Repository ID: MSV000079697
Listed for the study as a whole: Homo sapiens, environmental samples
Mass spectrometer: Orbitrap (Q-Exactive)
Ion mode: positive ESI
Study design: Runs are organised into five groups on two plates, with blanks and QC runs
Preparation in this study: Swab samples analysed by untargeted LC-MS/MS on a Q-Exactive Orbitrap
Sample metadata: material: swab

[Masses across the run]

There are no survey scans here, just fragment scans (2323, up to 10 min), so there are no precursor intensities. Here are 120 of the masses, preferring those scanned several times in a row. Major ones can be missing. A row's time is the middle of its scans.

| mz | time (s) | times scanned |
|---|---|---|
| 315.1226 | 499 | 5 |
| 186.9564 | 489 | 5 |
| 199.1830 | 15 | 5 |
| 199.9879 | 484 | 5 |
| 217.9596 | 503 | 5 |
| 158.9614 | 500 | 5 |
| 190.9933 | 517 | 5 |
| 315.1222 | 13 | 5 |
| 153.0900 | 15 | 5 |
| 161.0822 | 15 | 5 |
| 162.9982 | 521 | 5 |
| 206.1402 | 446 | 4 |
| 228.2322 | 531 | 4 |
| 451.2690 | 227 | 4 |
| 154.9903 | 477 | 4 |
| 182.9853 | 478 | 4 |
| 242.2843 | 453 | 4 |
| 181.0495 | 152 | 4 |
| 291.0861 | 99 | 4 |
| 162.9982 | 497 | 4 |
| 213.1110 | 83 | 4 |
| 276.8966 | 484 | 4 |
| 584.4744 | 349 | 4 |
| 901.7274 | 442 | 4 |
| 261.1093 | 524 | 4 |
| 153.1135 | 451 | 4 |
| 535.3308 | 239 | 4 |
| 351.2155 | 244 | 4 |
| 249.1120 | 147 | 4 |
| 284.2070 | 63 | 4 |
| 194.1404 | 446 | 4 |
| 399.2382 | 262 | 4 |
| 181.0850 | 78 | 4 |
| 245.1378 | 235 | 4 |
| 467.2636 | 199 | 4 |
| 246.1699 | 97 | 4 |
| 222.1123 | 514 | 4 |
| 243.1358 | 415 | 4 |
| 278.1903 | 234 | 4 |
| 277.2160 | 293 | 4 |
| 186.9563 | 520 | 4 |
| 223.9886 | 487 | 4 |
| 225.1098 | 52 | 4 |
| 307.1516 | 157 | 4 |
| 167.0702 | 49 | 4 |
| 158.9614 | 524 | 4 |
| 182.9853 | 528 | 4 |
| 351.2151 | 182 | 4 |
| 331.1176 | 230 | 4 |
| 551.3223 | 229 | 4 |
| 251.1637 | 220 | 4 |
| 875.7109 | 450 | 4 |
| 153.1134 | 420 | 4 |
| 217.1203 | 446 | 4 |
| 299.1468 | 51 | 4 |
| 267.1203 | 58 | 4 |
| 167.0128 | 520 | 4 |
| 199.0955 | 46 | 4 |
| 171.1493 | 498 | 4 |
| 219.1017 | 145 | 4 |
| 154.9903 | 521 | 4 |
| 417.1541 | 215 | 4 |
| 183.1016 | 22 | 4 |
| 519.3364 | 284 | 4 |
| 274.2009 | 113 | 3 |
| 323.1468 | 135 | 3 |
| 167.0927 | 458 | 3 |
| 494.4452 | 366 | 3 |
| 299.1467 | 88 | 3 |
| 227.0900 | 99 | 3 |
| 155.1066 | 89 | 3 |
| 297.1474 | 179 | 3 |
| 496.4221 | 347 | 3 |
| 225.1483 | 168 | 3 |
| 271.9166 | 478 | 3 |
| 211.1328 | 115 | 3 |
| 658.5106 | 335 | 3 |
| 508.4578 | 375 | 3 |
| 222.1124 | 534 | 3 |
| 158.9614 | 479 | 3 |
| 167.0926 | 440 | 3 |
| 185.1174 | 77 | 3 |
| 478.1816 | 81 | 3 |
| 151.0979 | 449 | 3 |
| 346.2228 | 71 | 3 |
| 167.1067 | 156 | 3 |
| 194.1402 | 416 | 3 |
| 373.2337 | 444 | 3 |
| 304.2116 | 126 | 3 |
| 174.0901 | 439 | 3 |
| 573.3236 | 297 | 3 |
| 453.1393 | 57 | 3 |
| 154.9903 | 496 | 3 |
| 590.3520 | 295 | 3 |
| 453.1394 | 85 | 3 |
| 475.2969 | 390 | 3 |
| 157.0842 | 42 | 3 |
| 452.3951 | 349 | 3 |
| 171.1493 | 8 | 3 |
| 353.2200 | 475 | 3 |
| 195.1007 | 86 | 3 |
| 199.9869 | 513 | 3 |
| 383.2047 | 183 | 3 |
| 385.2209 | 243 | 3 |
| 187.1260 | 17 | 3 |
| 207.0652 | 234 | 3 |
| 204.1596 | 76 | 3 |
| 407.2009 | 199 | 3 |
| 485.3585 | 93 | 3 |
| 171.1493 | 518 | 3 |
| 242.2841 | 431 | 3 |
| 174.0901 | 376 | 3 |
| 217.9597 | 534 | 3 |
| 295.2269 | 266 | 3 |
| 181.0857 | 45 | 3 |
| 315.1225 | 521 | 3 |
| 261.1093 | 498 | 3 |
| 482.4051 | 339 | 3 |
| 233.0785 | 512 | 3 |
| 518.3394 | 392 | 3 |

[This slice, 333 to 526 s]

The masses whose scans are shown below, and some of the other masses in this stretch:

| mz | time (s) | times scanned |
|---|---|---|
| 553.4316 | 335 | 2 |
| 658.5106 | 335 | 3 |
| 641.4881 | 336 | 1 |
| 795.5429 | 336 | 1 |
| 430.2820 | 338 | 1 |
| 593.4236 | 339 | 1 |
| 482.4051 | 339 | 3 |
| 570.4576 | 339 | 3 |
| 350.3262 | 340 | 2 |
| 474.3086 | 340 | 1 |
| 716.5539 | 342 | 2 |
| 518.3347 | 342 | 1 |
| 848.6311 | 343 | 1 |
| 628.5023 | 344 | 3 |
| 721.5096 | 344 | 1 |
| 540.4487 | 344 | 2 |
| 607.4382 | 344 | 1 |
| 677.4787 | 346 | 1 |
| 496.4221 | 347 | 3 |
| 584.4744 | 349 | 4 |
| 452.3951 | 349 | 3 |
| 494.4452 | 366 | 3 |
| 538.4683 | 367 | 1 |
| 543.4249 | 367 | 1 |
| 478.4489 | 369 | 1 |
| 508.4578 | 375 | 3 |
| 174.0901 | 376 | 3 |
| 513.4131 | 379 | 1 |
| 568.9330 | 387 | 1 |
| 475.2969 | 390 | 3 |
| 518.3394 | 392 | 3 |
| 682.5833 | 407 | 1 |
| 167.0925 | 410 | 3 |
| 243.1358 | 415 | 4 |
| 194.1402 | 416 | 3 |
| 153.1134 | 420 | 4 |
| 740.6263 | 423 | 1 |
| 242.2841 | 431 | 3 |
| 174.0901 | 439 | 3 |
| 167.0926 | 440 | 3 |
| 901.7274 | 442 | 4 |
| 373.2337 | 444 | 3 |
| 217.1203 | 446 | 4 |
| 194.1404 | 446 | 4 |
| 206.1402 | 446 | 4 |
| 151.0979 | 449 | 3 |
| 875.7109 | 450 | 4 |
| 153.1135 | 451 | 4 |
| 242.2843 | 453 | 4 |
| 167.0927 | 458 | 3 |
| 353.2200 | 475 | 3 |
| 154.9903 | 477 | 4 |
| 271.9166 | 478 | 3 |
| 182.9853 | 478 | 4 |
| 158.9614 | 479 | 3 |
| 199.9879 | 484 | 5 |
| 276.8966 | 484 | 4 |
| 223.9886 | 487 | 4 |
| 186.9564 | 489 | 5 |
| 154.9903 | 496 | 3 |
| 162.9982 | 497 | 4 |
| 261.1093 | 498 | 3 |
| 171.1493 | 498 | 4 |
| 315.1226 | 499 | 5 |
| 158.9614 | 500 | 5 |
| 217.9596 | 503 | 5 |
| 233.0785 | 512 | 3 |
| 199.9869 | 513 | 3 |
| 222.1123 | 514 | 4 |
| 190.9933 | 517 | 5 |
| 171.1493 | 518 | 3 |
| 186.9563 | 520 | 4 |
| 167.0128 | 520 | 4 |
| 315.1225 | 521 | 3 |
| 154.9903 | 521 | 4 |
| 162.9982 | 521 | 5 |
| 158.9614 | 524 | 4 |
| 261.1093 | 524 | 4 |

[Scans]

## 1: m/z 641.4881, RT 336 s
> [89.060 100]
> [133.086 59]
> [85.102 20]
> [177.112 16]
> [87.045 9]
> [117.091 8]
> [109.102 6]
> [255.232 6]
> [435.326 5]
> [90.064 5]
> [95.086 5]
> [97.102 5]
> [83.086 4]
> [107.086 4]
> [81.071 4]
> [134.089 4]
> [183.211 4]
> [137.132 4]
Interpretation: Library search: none. No confident formula. Low-mass fragments fit 133.086 C6H13O3+, 117.091 C6H13O2+, 109.102 C8H13+, 89.060 C4H9O2+, 87.045 C4H7O2+, 85.102 C6H13+. Often a marker: 133.086 (polyethylene glycol unit), 89.060 (polyethylene glycol unit); isomers are possible.

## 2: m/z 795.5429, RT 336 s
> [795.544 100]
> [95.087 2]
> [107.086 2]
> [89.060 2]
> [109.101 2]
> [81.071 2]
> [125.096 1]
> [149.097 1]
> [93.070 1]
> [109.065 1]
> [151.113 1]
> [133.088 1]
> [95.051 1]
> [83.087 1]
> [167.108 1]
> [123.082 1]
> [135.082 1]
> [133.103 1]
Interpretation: Tentative composition C39H80NaO14+. Another ion of the same compound would help confirm this.

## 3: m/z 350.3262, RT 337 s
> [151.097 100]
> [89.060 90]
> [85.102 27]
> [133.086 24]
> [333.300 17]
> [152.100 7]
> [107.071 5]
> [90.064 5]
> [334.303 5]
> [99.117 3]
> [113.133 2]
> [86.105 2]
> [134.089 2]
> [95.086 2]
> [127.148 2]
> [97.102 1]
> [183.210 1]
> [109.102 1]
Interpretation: Tentatively 2-[2-(2-tridecoxyethoxy)ethoxy]ethanol, CCCCCCCCCCCCCOCCOCCOCCO or a related isomer (C19H40O4, [M+NH4]+). Likely class: Organooxygen compounds.
Annotated peaks: 333.300 = C19H41O4+ (loss of NH3) | 151.097 = C6H15O4+ (loss of C13H29N) | 107.071 = C4H11O3+ | 85.102 = C6H13+

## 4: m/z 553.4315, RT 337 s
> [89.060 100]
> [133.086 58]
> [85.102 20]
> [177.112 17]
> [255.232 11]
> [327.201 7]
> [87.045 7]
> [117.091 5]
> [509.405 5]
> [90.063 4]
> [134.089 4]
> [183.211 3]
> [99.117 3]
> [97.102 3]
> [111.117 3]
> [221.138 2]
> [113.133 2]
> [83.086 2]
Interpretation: C29H61O9+; most likely C29H60O9 as [M+H]+. No structure assigned. Likely class: Organooxygen compounds.
Annotated peaks: 509.405 = C27H57O8+ (loss of C2H4O) | 327.201 = C14H31O8+ | 255.232 = C16H31O2+ | 177.112 = C8H17O4+ | 133.086 = C6H13O3+ | 117.091 = C6H13O2+ | 89.060 = C4H9O2+ | 87.045 = C4H7O2+ | 85.102 = C6H13+
Structure candidates for C29H60O9 [M+H]+, most likely first: CCCCCCCCCCCCCOCCOCCOCCOCCOCCOCCOCCOCCO (0.28) | not listed (0.72)

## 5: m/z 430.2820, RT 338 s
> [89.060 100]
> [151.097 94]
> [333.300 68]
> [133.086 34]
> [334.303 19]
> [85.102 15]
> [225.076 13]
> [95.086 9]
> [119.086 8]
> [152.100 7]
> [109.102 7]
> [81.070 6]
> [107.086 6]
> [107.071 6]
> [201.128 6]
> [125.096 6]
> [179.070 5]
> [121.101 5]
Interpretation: Tentatively 2-[2-(2-tridecoxyethoxy)ethoxy]ethyl hydrogen sulfate, CCCCCCCCCCCCCOCCOCCOCCOS(=O)(=O)O or a related isomer (C19H40O7S, [M+NH4]+).
Annotated peaks: 333.300 = C19H41O4+ (loss of H3NO3S) | 201.128 = C14H17O+ | 179.070 = C10H11O3+ | 151.097 = C6H15O4+ | 133.086 = C6H13O3+ | 119.086 = C9H11+ | 109.102 = C8H13+ | 107.086 = C8H11+ | 107.071 = C4H11O3+ | 95.086 = C7H11+ | 89.060 = C4H9O2+ | 85.102 = C6H13+ | 81.070 = C6H9+

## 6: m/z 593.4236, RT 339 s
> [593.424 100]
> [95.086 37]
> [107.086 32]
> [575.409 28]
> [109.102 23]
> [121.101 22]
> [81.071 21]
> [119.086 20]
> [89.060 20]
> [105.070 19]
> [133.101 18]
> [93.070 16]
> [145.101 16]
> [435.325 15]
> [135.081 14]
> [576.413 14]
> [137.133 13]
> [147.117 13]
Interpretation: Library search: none. No confident formula. Low-mass fragments fit 147.117 C11H15+, 145.101 C11H13+, 137.133 C10H17+, 133.101 C10H13+, 119.086 C9H11+, 109.102 C8H13+, 107.086 C8H11+, 105.070 C8H9+, 95.086 C7H11+, 93.070 C7H9+, 89.060 C4H9O2+, 81.071 C6H9+. Often a marker: 89.060 (polyethylene glycol unit); isomers are possible.

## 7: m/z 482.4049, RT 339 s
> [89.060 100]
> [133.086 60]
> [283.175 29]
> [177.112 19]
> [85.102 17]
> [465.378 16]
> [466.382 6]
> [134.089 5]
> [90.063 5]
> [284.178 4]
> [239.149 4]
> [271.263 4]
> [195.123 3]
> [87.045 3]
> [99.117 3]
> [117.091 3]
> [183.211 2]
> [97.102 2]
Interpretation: C25H56NO7+; most likely C25H52O7 as [M+NH4]+. No structure assigned. Likely class: Organooxygen compounds.
Annotated peaks: 465.378 = C25H53O7+ (loss of NH3) | 283.175 = C12H27O7+ (loss of C13H29N) | 85.102 = C6H13+
Structure candidates for C25H52O7 [M+NH4]+, most likely first: CCCCCCCCCCCCCOCCOCCOCCOCCOCCOCCO (0.27) | CCCCCCCCCCCC(C)OCCOCCOCCOCCOCCOCCO (in silico) (0.08) | not listed (0.65)

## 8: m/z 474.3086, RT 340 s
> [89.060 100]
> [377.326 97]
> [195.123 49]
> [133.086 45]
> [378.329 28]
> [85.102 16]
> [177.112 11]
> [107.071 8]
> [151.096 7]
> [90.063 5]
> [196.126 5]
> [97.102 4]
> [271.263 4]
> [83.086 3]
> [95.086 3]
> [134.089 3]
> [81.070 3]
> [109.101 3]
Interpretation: Tentatively CCCCCCCCCCCCCOCCOCCOCCOCCOS(=O)(=O)O or a related isomer (C21H44O8S, [M+NH4]+). Likely class: Organic sulfuric acids and derivatives.
Annotated peaks: 377.326 = C21H45O5+ (loss of H3NO3S) | 271.263 = C17H35O2+ | 195.123 = C8H19O5+ | 177.112 = C8H17O4+ | 151.096 = C6H15O4+ | 133.086 = C6H13O3+ | 107.071 = C4H11O3+ | 97.102 = C7H13+ | 89.060 = C4H9O2+ | 85.102 = C6H13+

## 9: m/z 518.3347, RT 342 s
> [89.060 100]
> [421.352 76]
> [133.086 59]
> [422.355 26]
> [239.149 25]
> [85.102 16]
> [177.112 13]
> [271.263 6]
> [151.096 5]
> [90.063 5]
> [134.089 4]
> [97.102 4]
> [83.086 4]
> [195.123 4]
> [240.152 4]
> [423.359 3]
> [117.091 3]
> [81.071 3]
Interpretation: Tentatively CCCCCCCCCCCCCOCCOCCOCCOCCOCCOS(=O)(=O)O or a related isomer (C23H48O9S, [M+NH4]+). Likely class: Organic sulfuric acids and derivatives.
Annotated peaks: 421.352 = C23H49O6+ (loss of H3NO3S) | 271.263 = C17H35O2+ | 239.149 = C10H23O6+ | 177.112 = C8H17O4+ | 151.096 = C6H15O4+ | 133.086 = C6H13O3+ | 97.102 = C7H13+ | 89.060 = C4H9O2+ | 85.102 = C6H13+

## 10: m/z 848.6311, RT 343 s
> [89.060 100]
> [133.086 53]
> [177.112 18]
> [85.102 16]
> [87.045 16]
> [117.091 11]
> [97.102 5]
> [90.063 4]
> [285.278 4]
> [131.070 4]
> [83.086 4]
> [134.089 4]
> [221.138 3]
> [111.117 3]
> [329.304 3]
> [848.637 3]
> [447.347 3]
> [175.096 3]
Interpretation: C42H90NO15+; most likely C42H86O15 as [M+NH4]+. No structure assigned.
Annotated peaks: 848.637 = C42H90NO15+ (precursor) | 285.278 = C18H37O2+ | 177.112 = C8H17O4+ | 133.086 = C6H13O3+ | 131.070 = C6H11O3+ | 117.091 = C6H13O2+ | 97.102 = C7H13+ | 89.060 = C4H9O2+ | 87.045 = C4H7O2+ | 85.102 = C6H13+
Structure candidates for C42H86O15 [M+NH4]+, most likely first: CCCCCCCCCCCCCCOCCOCCOCCOCCOCCOCCOCCOCCOCCOCCOCCOCCOCCOCCO (0.47) | not listed (0.53)

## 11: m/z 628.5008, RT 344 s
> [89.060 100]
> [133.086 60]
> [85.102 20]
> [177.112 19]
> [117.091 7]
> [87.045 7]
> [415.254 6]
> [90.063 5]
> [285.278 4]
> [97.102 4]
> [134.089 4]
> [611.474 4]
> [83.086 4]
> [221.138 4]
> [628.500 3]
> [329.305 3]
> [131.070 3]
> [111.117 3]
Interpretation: Tentatively CCCCCCCCCCCCCCOCCOCCOCCOCCOCCOCCOCCOCCOCCO or a related isomer (C32H66O10, [M+NH4]+). Likely class: Organooxygen compounds.
Annotated peaks: 628.500 = C32H70NO10+ (precursor) | 611.474 = C32H67O10+ (loss of NH3) | 415.254 = C18H39O10+ | 285.278 = C18H37O2+ | 177.112 = C8H17O4+ | 133.086 = C6H13O3+ | 117.091 = C6H13O2+ | 97.102 = C7H13+ | 89.060 = C4H9O2+ | 87.045 = C4H7O2+ | 85.102 = C6H13+

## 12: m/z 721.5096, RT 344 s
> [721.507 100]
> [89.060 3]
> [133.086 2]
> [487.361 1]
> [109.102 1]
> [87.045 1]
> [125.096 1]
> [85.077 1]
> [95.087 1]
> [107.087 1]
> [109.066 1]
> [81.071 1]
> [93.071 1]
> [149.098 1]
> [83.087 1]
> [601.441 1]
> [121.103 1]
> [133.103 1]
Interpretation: Tentative composition C36H74NaO12+. Another ion of the same compound would help confirm this.

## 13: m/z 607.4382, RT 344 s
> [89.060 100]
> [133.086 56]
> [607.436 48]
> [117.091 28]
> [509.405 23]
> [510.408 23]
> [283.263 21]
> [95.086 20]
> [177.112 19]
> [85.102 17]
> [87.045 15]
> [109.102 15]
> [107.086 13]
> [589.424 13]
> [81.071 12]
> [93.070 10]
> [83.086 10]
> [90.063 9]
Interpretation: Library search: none. No confident formula. Low-mass fragments fit 133.086 C6H13O3+, 117.091 C6H13O2+, 109.102 C8H13+, 107.086 C8H11+, 95.086 C7H11+, 93.070 C7H9+, 89.060 C4H9O2+, 87.045 C4H7O2+, 85.102 C6H13+, 83.086 C6H11+, 81.071 C6H9+. Often a marker: 133.086 (polyethylene glycol unit), 89.060 (polyethylene glycol unit); isomers are possible.

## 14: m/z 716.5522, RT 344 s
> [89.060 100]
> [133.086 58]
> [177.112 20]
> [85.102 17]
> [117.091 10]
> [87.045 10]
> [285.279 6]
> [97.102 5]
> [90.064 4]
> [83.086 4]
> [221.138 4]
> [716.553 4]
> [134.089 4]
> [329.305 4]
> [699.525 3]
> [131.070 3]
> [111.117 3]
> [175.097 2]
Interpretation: Tentatively CCCCCCCCCCCCCCOCCOCCOCCOCCOCCOCCOCCOCCOCCOCCOCCO or a related isomer (C36H74O12, [M+NH4]+). Likely class: Organooxygen compounds.
Annotated peaks: 716.553 = C36H78NO12+ (precursor) | 285.279 = C18H37O2+ | 177.112 = C8H17O4+ | 133.086 = C6H13O3+ | 117.091 = C6H13O2+ | 97.102 = C7H13+ | 89.060 = C4H9O2+ | 87.045 = C4H7O2+ | 85.102 = C6H13+ | 83.086 = C6H11+

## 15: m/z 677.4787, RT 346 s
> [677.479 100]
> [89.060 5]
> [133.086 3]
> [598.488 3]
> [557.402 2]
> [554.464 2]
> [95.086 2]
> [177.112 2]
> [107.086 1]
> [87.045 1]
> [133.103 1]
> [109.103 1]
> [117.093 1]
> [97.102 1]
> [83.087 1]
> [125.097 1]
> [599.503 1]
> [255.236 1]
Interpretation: Tentative composition C34H70NaO11+. Another ion of the same compound would help confirm this.

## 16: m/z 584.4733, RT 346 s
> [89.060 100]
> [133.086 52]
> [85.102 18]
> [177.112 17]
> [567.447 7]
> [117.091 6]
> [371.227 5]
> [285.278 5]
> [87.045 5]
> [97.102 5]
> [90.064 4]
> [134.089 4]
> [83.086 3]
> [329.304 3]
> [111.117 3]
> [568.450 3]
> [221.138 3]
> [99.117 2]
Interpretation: Tentatively CCCCCCCCCCCCCCOCCOCCOCCOCCOCCOCCOCCOCCO or a related isomer (C30H62O9, [M+NH4]+). Likely class: Organooxygen compounds.
Annotated peaks: 567.447 = C30H63O9+ (loss of NH3) | 371.227 = C16H35O9+ | 285.278 = C18H37O2+ | 177.112 = C8H17O4+ | 133.086 = C6H13O3+ | 117.091 = C6H13O2+ | 97.102 = C7H13+ | 89.060 = C4H9O2+ | 87.045 = C4H7O2+ | 85.102 = C6H13+

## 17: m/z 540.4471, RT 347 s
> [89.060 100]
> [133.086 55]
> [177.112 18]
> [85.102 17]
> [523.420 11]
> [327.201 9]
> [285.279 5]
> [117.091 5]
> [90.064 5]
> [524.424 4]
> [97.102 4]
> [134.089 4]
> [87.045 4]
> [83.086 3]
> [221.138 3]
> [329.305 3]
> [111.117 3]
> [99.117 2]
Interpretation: Tentatively CCCCCCCCCCCCCCOCCOCCOCCOCCOCCOCCOCCO or a related isomer (C28H58O8, [M+NH4]+). Likely class: Organooxygen compounds.
Annotated peaks: 523.420 = C28H59O8+ (loss of NH3) | 327.201 = C14H31O8+ | 285.279 = C18H37O2+ | 117.091 = C6H13O2+ | 97.102 = C7H13+ | 85.102 = C6H13+

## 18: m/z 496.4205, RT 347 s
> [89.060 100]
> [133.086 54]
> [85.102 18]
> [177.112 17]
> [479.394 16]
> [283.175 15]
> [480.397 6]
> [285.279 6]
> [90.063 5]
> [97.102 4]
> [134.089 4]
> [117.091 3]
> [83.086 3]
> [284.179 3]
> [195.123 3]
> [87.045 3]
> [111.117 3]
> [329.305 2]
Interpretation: Tentatively 3,6,9,12,15,18-Hexaoxadotriacontan-1-ol, CCCCCCCCCCCCCCOCCOCCOCCOCCOCCOCCO or a related isomer (C26H54O7, [M+NH4]+). Likely class: Organooxygen compounds.
Annotated peaks: 479.394 = C26H55O7+ (loss of NH3) | 283.175 = C12H27O7+ | 97.102 = C7H13+ | 85.102 = C6H13+

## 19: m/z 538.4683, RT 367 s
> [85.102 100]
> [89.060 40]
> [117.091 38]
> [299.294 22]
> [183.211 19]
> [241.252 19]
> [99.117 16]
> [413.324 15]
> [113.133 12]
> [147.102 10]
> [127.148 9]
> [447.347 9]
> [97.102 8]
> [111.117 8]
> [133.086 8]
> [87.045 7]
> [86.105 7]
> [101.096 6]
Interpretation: C29H64NO7+; most likely C29H60O7 as [M+NH4]+. No structure assigned. Likely class: Organooxygen compounds.
Annotated peaks: 241.252 = C16H33O+ | 183.211 = C13H27+ | 147.102 = C7H15O3+ | 127.148 = C9H19+ | 117.091 = C6H13O2+ | 113.133 = C8H17+ | 111.117 = C8H15+ | 101.096 = C6H13O+ | 99.117 = C7H15+ | 97.102 = C7H13+ | 87.045 = C4H7O2+ | 85.102 = C6H13+

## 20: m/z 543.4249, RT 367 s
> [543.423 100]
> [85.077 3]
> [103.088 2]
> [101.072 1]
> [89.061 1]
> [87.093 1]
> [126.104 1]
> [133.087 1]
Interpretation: Appears at about the same time as scan 19, and the two masses fit one molecule, C29H60O7, as [M+NH4]+ there and [M+Na]+ here. So this ion is probably C29H60NaO7+.

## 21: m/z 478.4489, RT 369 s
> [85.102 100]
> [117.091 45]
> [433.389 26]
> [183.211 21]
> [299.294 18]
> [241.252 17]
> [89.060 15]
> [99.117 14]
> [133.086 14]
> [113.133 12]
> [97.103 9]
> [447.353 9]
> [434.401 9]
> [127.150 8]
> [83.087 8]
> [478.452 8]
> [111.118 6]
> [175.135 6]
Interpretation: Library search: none. No confident formula. Low-mass fragments fit 133.086 C6H13O3+, 117.091 C6H13O2+, 113.133 C8H17+, 99.117 C7H15+, 89.060 C4H9O2+, 85.102 C6H13+. Often a marker: 89.060 (polyethylene glycol unit); isomers are possible.

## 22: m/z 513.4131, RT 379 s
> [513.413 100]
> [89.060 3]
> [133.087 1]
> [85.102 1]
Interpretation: C28H58NaO6+; most likely C28H58O6 as [M+Na]+. No structure assigned. Likely class: Organooxygen compounds. Another ion of the same compound would help confirm this.

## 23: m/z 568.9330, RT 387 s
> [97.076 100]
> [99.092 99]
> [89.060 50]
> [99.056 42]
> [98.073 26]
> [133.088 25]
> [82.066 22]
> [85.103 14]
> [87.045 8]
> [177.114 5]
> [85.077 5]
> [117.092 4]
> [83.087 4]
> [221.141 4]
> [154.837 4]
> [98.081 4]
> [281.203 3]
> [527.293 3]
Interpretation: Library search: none. No confident formula. Low-mass fragments fit 99.092 C5H11N2+, 99.056 C4H7N2O+, 97.076 C5H9N2+, 89.060 C4H9O2+. Often a marker: 89.060 (polyethylene glycol unit); isomers are possible.

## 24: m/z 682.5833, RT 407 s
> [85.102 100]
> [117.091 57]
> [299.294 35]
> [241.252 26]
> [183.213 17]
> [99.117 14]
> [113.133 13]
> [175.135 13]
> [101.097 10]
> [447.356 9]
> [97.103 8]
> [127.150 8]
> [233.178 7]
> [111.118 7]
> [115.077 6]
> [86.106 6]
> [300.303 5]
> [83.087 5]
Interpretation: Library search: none. No confident formula. Low-mass fragments fit 117.091 C6H13O2+, 113.133 C8H17+, 101.097 C6H13O+, 99.117 C7H15+, 85.102 C6H13+.

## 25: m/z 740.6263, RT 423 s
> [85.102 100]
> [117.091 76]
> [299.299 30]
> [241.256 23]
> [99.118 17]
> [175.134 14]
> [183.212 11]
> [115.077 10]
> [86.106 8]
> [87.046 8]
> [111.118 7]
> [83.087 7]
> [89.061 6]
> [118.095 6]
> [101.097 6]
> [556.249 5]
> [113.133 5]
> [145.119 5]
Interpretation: Tentative composition C40H86NO10+. This scan alone may not settle the call.
Annotated peaks: 175.134 = C9H19O3+ | 117.091 = C6H13O2+ | 113.133 = C8H17+ | 111.118 = C8H15+ | 101.097 = C6H13O+ | 85.102 = C6H13+ | 83.087 = C6H11+

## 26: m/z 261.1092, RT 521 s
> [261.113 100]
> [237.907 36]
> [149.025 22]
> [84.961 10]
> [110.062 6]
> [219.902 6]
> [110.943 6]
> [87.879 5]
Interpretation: Reads as inorganic or metal-containing ion. This scan alone may not settle the call.

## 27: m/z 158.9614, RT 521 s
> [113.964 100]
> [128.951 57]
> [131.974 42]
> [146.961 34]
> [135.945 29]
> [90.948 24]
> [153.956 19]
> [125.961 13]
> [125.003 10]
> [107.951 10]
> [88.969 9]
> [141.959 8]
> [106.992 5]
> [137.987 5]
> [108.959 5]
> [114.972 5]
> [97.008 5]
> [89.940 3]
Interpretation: Reads as salt cluster ion.

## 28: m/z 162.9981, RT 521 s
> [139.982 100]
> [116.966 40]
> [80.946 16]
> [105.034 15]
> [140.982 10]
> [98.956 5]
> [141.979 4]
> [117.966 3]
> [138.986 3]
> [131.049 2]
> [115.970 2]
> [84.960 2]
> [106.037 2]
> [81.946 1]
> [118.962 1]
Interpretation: Reads as inorganic or metal-containing ion.

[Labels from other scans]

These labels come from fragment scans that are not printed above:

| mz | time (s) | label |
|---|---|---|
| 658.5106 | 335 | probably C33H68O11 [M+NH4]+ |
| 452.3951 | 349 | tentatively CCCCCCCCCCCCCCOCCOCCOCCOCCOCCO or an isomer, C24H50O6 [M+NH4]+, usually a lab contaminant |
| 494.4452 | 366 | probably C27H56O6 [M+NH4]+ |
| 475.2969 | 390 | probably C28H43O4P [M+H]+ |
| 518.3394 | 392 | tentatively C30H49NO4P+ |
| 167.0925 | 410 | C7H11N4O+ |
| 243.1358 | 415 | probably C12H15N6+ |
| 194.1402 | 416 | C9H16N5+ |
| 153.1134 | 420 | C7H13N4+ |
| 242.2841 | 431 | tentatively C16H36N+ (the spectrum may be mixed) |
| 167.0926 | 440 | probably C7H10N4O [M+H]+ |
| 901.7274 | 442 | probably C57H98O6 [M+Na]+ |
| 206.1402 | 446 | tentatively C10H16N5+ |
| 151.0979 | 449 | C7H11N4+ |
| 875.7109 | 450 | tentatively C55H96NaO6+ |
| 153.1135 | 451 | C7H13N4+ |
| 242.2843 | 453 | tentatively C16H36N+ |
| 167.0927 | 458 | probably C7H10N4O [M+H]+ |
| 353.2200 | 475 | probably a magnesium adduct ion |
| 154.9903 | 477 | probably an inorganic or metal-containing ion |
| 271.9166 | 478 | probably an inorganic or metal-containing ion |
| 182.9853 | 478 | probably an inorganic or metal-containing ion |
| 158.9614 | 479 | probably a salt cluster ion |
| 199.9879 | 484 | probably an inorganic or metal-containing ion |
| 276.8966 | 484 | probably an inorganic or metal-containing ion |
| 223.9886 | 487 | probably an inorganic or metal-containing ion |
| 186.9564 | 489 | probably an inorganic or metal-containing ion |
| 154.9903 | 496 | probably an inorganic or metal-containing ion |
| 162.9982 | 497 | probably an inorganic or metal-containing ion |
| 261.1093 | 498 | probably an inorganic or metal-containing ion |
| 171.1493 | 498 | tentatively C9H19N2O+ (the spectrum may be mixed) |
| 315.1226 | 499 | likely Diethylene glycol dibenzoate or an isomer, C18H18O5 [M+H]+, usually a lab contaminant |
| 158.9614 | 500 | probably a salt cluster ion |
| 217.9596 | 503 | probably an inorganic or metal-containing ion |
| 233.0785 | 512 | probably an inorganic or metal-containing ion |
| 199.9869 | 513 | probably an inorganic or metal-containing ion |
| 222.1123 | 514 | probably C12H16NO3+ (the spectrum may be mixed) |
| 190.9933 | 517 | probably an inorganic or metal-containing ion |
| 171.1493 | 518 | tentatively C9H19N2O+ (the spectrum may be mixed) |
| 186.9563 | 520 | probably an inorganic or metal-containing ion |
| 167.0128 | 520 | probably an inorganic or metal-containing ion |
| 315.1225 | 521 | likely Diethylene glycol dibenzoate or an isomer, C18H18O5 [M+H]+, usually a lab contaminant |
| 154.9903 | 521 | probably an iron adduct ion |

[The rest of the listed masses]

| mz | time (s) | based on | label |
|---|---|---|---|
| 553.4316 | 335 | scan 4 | probably C29H60O9 [M+H]+, in a PEG-type series, so probably a contaminant |
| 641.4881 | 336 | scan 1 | unknown |
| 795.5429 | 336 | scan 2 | tentatively C39H80NaO14+ |
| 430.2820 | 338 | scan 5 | tentatively 2-[2-(2-tridecoxyethoxy)ethoxy]ethyl hydrogen sulfate or an isomer, C19H40O7S [M+NH4]+, usually a lab contaminant |
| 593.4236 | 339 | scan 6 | unknown |
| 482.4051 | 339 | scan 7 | probably C25H52O7 [M+NH4]+, in a PEG-type series, so probably a contaminant |
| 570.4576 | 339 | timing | probably [M+NH4]+ of the molecule that gives 553.4316 (C29H60O9), in a PEG-type series, so probably a contaminant |
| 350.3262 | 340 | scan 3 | tentatively 2-[2-(2-tridecoxyethoxy)ethoxy]ethanol or an isomer, C19H40O4 [M+NH4]+, usually a lab contaminant |
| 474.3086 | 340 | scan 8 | tentatively CCCCCCCCCCCCCOCCOCCOCCOCCOS(=O)(=O)O or an isomer, C21H44O8S [M+NH4]+, usually a lab contaminant |
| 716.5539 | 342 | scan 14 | tentatively CCCCCCCCCCCCCCOCCOCCOCCOCCOCCOCCOCCOCCOCCOCCOCCO or an isomer, C36H74O12 [M+NH4]+, usually a lab contaminant |
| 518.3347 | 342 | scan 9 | tentatively CCCCCCCCCCCCCOCCOCCOCCOCCOCCOS(=O)(=O)O or an isomer, C23H48O9S [M+NH4]+, usually a lab contaminant |
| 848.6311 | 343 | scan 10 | probably C42H86O15 [M+NH4]+, in a PEG-type series, so probably a contaminant |
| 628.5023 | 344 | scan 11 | tentatively CCCCCCCCCCCCCCOCCOCCOCCOCCOCCOCCOCCOCCOCCO or an isomer, C32H66O10 [M+NH4]+, usually a lab contaminant |
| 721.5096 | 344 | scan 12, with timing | probably [M+Na]+ of the molecule that gives 716.5539 (C36H74O12), usually a lab contaminant |
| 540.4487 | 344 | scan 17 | tentatively CCCCCCCCCCCCCCOCCOCCOCCOCCOCCOCCOCCO or an isomer, C28H58O8 [M+NH4]+, usually a lab contaminant |
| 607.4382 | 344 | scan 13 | unknown |
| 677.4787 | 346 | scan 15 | tentatively C34H70NaO11+ |
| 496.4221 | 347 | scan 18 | tentatively 3,6,9,12,15,18-Hexaoxadotriacontan-1-ol or an isomer, C26H54O7 [M+NH4]+, usually a lab contaminant |
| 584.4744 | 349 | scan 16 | tentatively CCCCCCCCCCCCCCOCCOCCOCCOCCOCCOCCOCCOCCO or an isomer, C30H62O9 [M+NH4]+, usually a lab contaminant |
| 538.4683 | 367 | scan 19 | probably C29H60O7 [M+NH4]+ |
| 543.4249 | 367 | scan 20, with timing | probably [M+Na]+ of the molecule that gives 538.4683 (C29H60O7) |
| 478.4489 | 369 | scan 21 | unknown |
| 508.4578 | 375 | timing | probably [M+NH4]+ of the molecule that gives 513.4131 (C28H58O6) |
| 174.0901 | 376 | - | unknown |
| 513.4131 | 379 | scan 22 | probably C28H58O6 [M+Na]+ |
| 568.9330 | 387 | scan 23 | unknown |
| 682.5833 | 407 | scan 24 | unknown |
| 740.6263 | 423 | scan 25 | tentatively C40H86NO10+ |
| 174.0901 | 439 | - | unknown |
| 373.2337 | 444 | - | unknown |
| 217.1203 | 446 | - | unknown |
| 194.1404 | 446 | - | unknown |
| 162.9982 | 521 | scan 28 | probably an inorganic or metal-containing ion |
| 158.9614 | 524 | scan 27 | probably a salt cluster ion |
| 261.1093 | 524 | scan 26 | probably an inorganic or metal-containing ion |

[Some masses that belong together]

- At 335 s, 2 masses probably come from one molecule, C29H60O9, in a PEG-type series, so probably a contaminant: 553.4316 [M+H]+ and 570.4576 [M+NH4]+.
- At 342 s, 2 masses probably come from one molecule, tentatively CCCCCCCCCCCCCCOCCOCCOCCOCCOCCOCCOCCOCCOCCOCCOCCO or an isomer (C36H74O12), usually a lab contaminant: 716.5539 [M+NH4]+ and 721.5096 [M+Na]+.
- At 367 s, 2 masses probably come from one molecule, C29H60O7: 538.4683 [M+NH4]+ and 543.4249 [M+Na]+.
- At 379 s, 2 masses probably come from one molecule, C28H58O6: 513.4131 [M+Na]+ and 508.4578 [M+NH4]+.